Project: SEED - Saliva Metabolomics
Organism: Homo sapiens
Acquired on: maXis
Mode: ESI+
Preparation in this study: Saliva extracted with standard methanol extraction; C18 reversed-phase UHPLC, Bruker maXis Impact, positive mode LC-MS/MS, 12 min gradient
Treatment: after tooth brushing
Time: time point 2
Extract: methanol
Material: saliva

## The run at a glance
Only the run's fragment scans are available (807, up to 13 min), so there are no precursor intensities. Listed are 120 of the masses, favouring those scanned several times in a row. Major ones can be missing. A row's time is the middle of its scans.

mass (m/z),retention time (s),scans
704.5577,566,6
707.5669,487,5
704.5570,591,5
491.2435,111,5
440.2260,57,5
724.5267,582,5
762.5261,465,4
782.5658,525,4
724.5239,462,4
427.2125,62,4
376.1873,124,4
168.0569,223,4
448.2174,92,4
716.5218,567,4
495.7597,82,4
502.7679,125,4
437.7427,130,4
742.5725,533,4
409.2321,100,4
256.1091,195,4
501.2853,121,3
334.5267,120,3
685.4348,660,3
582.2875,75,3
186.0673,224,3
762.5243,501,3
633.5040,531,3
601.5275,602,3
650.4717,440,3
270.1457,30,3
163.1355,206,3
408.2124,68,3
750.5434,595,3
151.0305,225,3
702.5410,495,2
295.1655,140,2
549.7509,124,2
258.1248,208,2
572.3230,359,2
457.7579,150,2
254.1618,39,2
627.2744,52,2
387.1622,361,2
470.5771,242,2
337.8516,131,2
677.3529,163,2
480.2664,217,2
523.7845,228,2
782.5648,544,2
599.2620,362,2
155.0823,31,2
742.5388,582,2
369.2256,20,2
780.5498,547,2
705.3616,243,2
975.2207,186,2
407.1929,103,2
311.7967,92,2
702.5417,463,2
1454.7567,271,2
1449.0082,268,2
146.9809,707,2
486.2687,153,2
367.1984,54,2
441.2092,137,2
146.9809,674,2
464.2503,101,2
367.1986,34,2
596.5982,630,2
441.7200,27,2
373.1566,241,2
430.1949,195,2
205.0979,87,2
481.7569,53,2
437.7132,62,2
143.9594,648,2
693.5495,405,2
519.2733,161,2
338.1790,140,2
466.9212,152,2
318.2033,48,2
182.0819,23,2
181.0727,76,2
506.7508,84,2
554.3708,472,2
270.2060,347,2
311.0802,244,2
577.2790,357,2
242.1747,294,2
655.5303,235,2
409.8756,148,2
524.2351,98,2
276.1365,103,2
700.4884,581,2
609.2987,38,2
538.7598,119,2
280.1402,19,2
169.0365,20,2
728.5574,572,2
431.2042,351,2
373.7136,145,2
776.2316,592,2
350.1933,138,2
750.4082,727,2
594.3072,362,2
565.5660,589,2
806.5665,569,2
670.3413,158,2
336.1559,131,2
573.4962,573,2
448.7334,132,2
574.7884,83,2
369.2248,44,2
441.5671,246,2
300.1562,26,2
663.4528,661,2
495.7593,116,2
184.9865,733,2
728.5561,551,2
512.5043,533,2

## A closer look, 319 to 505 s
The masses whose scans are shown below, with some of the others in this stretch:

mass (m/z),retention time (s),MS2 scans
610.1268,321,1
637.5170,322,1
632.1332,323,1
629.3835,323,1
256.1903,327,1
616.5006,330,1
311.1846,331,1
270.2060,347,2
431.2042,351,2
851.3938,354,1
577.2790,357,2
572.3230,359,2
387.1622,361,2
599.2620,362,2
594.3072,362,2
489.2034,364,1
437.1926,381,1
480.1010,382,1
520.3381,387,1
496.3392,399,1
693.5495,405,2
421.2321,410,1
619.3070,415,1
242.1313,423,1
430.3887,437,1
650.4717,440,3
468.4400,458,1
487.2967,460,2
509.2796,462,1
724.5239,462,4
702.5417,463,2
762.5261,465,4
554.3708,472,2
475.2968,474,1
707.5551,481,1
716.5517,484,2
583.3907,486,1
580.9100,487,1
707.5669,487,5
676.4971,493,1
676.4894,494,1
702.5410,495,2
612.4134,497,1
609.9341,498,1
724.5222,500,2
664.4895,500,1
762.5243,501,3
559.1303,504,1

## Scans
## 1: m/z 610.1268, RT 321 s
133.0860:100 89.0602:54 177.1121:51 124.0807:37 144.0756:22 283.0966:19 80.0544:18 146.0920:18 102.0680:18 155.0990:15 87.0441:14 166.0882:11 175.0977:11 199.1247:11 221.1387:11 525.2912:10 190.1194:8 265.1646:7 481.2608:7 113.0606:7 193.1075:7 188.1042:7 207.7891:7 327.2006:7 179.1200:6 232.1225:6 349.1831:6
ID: Low-mass fragments fit 89.0602 C4H9O2+, 87.0441 C4H7O2+. Often a marker: 89.0602 (polyethylene glycol unit); isomers are possible. Formula: undetermined. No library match.

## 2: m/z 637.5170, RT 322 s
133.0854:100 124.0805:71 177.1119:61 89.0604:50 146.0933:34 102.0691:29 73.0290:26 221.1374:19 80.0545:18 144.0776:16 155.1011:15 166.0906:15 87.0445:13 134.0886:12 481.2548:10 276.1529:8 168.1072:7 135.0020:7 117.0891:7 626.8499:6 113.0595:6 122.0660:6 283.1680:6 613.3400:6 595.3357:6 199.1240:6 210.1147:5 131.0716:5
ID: Low-mass fragments fit 89.0604 C4H9O2+, 87.0445 C4H7O2+, 73.0290 C3H5O2+. Often a marker: 89.0604 (polyethylene glycol unit); isomers are possible. Formula: undetermined. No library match.

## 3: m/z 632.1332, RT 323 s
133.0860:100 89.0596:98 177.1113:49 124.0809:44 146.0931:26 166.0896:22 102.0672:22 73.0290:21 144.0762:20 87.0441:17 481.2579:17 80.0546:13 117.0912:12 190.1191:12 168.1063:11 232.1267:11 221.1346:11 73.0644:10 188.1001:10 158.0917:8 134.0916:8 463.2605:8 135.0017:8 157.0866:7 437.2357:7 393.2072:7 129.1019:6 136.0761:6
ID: Low-mass fragments fit 89.0596 C4H9O2+, 87.0441 C4H7O2+, 73.0290 C3H5O2+. Often a marker: 89.0596 (polyethylene glycol unit); isomers are possible. Formula: undetermined. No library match.

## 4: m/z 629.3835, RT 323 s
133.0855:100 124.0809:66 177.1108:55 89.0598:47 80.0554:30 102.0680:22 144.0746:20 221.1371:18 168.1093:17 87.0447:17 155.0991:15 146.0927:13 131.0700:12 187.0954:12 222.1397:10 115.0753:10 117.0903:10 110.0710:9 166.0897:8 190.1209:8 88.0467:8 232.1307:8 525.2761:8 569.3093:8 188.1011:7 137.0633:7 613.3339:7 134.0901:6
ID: Low-mass fragments fit 89.0598 C4H9O2+, 87.0447 C4H7O2+. Often a marker: 89.0598 (polyethylene glycol unit); isomers are possible. Formula: undetermined. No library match.

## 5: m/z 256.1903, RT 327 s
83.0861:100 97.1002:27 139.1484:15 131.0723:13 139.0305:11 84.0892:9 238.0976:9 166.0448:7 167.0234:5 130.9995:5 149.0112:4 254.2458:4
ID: C14H26NO3+; most likely C14H25NO3 as [M+H]+. No structure assigned. (p = 0.92). Class: Carboxylic acids and derivatives.
Fragment ions:
- m/z 83.0861 C6H11+
- m/z 97.1002 C7H13+
- m/z 139.1484 C10H19+
Candidates for C14H25NO3 [M+H]+, with the chance of each:
- COC(=O)CNC(=O)C1CC(C)CCC1C(C)C (0.10)
- none of these (0.90)

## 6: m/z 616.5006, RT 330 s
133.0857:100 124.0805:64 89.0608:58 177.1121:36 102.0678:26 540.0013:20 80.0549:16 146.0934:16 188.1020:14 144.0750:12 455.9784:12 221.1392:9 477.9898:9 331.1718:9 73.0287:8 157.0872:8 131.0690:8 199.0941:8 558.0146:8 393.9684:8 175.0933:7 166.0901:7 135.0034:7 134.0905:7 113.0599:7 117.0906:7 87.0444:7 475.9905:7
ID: Low-mass fragments fit 89.0608 C4H9O2+, 87.0444 C4H7O2+, 73.0287 C3H5O2+. Often a marker: 89.0608 (polyethylene glycol unit); isomers are possible. Formula: undetermined. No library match.

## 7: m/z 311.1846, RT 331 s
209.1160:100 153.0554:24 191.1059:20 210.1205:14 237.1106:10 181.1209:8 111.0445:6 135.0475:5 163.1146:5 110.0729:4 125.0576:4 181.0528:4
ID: C17H27O5+; most likely C17H26O5 as [M+H]+. No structure assigned. (p = 0.90).
Fragment ions:
- m/z 111.0445 C6H7O2+
- m/z 153.0554 C8H9O3+
- m/z 181.1209 C11H17O2+
- m/z 191.1059 C12H15O2+
- m/z 209.1160 C12H17O3+
- m/z 237.1106 C13H17O4+ (loss of C4H10O)

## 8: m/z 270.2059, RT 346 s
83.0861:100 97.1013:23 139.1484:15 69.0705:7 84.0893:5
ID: Composition C15H28NO3+; not identified further. (p = 1.00). Class: Carboxylic acids and derivatives.
Fragment ions:
- m/z 69.0705 C5H9+
- m/z 83.0861 C6H11+
- m/z 97.1013 C7H13+
- m/z 139.1484 C10H19+

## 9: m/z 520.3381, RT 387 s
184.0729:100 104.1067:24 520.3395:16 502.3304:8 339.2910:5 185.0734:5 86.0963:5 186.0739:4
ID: LPC 18:2, C26H50NO7P, [M+H]+; lysophosphatidylcholine by its class-specific fragments.
Fragment ions:
- m/z 86.0963 C5H12N+
- m/z 104.1067 C5H14NO+
- m/z 184.0729 C5H15NO4P+
- m/z 339.2910 C21H39O3+
- m/z 502.3304 C26H49NO6P+ (loss of H2O)
- m/z 520.3395 C26H51NO7P+ (precursor)

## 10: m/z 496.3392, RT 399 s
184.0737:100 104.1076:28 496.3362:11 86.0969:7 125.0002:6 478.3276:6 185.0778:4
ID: lysophosphatidylcholine; LPC 16:0; C24H50NO7P; [M+H]+.
Fragment ions:
- m/z 86.0969 C5H12N+
- m/z 104.1076 C5H14NO+
- m/z 125.0002 C2H6O4P+
- m/z 184.0737 C5H15NO4P+
- m/z 478.3276 C24H49NO6P+ (loss of H2O)
- m/z 496.3362 C24H51NO7P+ (precursor)

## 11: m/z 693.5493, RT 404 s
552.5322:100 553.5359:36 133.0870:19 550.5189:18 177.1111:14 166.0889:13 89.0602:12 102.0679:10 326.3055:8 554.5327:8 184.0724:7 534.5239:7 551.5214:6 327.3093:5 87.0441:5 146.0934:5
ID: Composition C37H78N2O7P+; not identified further. (p = 0.98). Class: Organic phosphoric acids and derivatives.
Fragment ions:
- m/z 87.0441 C4H7O2+
- m/z 184.0724 C5H15NO4P+
- m/z 326.3055 C20H40NO2+
- m/z 534.5239 C35H68NO2+
- m/z 550.5189 C35H68NO3+
- m/z 552.5322 C35H70NO3+

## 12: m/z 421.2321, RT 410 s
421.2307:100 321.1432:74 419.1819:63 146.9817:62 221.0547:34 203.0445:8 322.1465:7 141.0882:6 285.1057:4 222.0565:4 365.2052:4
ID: C18H39NaO7P+; most likely C18H39O7P as [M+Na]+. No structure assigned. (p = 0.96). Class: Organic phosphoric acids and derivatives.
Fragment ions:
- m/z 141.0882 C6H14NaO2+
- m/z 146.9817 C2H5NaO4P+
- m/z 203.0445 C6H13NaO4P+
- m/z 221.0547 C6H15NaO5P+
- m/z 321.1432 C12H27NaO6P+
- m/z 421.2307 C18H39NaO7P+ (precursor)
Candidates for C18H39O7P [M+Na]+, with the chance of each:
- Tri(butoxyethyl)phosphate, CCCCOCCOP(=O)(OCCOCCCC)OCCOCCCC (0.17)
- none of these (0.83)

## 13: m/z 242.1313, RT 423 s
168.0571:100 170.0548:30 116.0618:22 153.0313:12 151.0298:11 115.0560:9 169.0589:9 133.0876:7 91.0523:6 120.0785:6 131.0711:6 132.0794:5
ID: threo-Dihydrobupropion, CC(NC(C)(C)C)C(O)c1cccc(Cl)c1 or a close isomer (C13H20ClNO, [M+H]+). (p = 0.90). Class: Benzene and substituted derivatives.
Fragment ions:
- m/z 115.0560 C9H7+
- m/z 132.0794 C9H10N+
- m/z 168.0571 C9H11ClN+ (loss of C4H10O)
Candidates for C13H20ClNO [M+H]+, with the chance of each:
- threo-Dihydrobupropion, CC(NC(C)(C)C)C(O)c1cccc(Cl)c1 (0.45)
- none of these (0.55)

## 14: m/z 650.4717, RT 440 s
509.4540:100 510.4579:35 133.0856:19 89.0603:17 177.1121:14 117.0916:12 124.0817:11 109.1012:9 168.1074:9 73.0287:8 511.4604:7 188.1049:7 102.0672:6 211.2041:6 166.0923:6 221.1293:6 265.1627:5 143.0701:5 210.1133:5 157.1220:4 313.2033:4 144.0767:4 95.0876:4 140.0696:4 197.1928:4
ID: Level 3: PE 29:0 | C34H68NO8P | [M+H]+.
Fragment ions:
- m/z 73.0287 C3H5O2+
- m/z 109.1012 C8H13+
- m/z 117.0916 C6H13O2+
- m/z 140.0696 C7H10NO2+
- m/z 143.0701 C7H11O3+
- m/z 157.1220 C9H17O2+
- m/z 210.1133 C11H16NO3+
- m/z 211.2041 C14H27O+
- m/z 221.1293 C10H22O3P+
- m/z 313.2033 C17H29O5+
- m/z 509.4540 C32H61O4+

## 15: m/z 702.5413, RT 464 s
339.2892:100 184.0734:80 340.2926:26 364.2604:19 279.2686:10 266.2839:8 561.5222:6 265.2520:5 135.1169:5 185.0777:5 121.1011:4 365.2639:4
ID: Composition C39H77NO7P+; not identified further. (p = 1.00). Class: Glycerophospholipids.
Fragment ions:
- m/z 121.1011 C9H13+
- m/z 135.1169 C10H15+
- m/z 184.0734 C5H15NO4P+
- m/z 265.2520 C18H33O+
- m/z 266.2839 C18H36N+
- m/z 279.2686 C19H35O+
- m/z 339.2892 C21H39O3+
- m/z 561.5222 C37H69O3+

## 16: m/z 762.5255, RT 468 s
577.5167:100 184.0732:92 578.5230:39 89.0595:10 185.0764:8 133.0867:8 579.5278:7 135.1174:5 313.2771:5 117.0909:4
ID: C40H77NO10P+; most likely C40H76NO10P as [M+H]+. No structure assigned. (p = 0.97). Class: Glycerophospholipids.
Fragment ions:
- m/z 117.0909 C6H13O2+
- m/z 135.1174 C10H15+
- m/z 184.0732 C5H15NO4P+

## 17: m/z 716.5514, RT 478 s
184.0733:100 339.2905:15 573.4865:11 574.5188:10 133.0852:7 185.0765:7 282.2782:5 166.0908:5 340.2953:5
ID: Best ion formula, uncertain: C40H79NO7P+. (p = 0.68). Class: Glycerophospholipids.
Fragment ions:
- m/z 184.0733 C5H15NO4P+
- m/z 282.2782 C18H36NO+
- m/z 339.2905 C21H39O3+

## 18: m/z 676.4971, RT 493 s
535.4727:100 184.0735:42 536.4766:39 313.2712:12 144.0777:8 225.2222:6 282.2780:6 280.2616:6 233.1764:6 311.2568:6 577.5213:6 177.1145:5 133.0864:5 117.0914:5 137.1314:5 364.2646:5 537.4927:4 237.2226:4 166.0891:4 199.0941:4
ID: Composition C36H71NO8P+; not identified further. (p = 1.00). Class: Glycerophospholipids.
Fragment ions:
- m/z 117.0914 C6H13O2+
- m/z 137.1314 C10H17+
- m/z 184.0735 C5H15NO4P+
- m/z 225.2222 C15H29O+
- m/z 233.1764 C12H25O4+
- m/z 237.2226 C16H29O+
- m/z 280.2616 C18H34NO+
- m/z 282.2780 C18H36NO+
- m/z 311.2568 C19H35O3+
- m/z 313.2712 C19H37O3+
- m/z 535.4727 C34H63O4+
- m/z 537.4927 C34H65O4+

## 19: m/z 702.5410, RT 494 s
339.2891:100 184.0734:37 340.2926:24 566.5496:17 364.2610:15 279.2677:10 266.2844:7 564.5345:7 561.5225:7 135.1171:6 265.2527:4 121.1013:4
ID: Composition C39H77NO7P+; not identified further. (p = 1.00). Class: Glycerophospholipids.
Fragment ions:
- m/z 121.1013 C9H13+
- m/z 135.1171 C10H15+
- m/z 184.0734 C5H15NO4P+
- m/z 265.2527 C18H33O+
- m/z 266.2844 C18H36N+
- m/z 279.2677 C19H35O+
- m/z 339.2891 C21H39O3+
- m/z 561.5225 C37H69O3+
- m/z 564.5345 C36H70NO3+

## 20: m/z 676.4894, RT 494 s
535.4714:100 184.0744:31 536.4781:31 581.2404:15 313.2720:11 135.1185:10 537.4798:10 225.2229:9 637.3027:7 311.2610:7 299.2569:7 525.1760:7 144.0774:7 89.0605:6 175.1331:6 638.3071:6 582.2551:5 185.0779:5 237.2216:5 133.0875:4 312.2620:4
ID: Composition C36H71NO8P+; not identified further. (p = 1.00). Class: Glycerophospholipids.
Fragment ions:
- m/z 135.1185 C10H15+
- m/z 175.1331 C9H19O3+
- m/z 225.2229 C15H29O+
- m/z 237.2216 C16H29O+
- m/z 299.2569 C18H35O3+
- m/z 313.2720 C19H37O3+
- m/z 535.4714 C34H63O4+
- m/z 536.4781 C30H67NO4P+

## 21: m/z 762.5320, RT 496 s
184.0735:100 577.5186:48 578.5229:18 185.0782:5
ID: phosphatidylserine; PS 34:1; C40H76NO10P; [M+H]+.
Fragment ions:
- m/z 577.5186 C37H69O4+

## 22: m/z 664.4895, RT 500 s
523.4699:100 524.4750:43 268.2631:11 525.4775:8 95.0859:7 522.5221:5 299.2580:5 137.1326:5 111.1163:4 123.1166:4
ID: [M+H]+ of PE 30:0, C35H70NO8P (rule-based lipid annotation).
Fragment ions:
- m/z 95.0859 C7H11+
- m/z 111.1163 C8H15+
- m/z 123.1166 C9H15+
- m/z 137.1326 C10H17+
- m/z 268.2631 C17H34NO+
- m/z 299.2580 C18H35O3+
- m/z 523.4699 C33H63O4+

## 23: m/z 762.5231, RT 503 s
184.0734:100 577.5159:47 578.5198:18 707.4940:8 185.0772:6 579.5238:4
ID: C40H77NO10P+; most likely C40H76NO10P as [M+H]+. No structure assigned. (p = 0.98). Class: Glycerophospholipids.
Fragment ions:
- m/z 184.0734 C5H15NO4P+
- m/z 707.4940 C37H72O10P+ (loss of C3H5N)

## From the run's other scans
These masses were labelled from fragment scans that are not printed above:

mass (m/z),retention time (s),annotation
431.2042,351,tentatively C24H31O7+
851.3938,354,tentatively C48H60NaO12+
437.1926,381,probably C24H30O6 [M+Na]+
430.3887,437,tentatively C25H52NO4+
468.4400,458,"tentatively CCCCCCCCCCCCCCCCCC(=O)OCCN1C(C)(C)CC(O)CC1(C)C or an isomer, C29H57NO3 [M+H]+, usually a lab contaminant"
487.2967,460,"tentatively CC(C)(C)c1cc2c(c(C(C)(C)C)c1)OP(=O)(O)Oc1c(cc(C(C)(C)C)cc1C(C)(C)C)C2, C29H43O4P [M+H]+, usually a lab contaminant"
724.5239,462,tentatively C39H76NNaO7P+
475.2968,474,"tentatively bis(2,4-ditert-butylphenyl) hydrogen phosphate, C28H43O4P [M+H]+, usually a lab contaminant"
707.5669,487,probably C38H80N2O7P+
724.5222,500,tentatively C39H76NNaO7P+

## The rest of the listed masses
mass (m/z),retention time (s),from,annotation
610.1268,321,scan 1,not assigned
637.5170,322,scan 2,not assigned
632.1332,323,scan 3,not assigned
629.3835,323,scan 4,not assigned
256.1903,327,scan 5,probably C14H25NO3 [M+H]+
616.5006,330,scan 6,not assigned
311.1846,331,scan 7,probably C17H26O5 [M+H]+
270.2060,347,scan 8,C15H28NO3+
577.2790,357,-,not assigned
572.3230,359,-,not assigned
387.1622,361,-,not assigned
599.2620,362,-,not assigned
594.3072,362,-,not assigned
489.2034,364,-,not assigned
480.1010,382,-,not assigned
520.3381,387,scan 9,"LPC 18:2, C26H50NO7P [M+H]+"
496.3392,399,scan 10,"LPC 16:0, C24H50NO7P [M+H]+"
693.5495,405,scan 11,C37H78N2O7P+
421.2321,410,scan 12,probably C18H39O7P [M+Na]+
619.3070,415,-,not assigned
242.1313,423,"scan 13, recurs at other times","threo-Dihydrobupropion or an isomer, C13H20ClNO [M+H]+ (perhaps background, or a peak's tail)"
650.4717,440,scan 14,"PE 29:0, C34H68NO8P [M+H]+"
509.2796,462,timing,"probably [M+Na]+ of the molecule that gives 487.2967 (C29H43O4P), usually a lab contaminant"
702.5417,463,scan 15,C39H77NO7P+
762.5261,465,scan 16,probably C40H76NO10P [M+H]+
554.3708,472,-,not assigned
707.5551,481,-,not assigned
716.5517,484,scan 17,tentatively C40H79NO7P+
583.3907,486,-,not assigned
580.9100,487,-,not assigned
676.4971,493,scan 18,C36H71NO8P+
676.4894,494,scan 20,C36H71NO8P+
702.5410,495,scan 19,C39H77NO7P+
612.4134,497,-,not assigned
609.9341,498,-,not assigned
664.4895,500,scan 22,"PE 30:0, C35H70NO8P [M+H]+"
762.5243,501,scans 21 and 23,"PS 34:1, C40H76NO10P [M+H]+"
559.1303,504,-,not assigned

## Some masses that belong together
- At 460 s, 2 masses probably come from one molecule, tentatively CC(C)(C)c1cc2c(c(C(C)(C)C)c1)OP(=O)(O)Oc1c(cc(C(C)(C)C)cc1C(C)(C)C)C2 (C29H43O4P), usually a lab contaminant: 487.2967 [M+H]+ and 509.2796 [M+Na]+.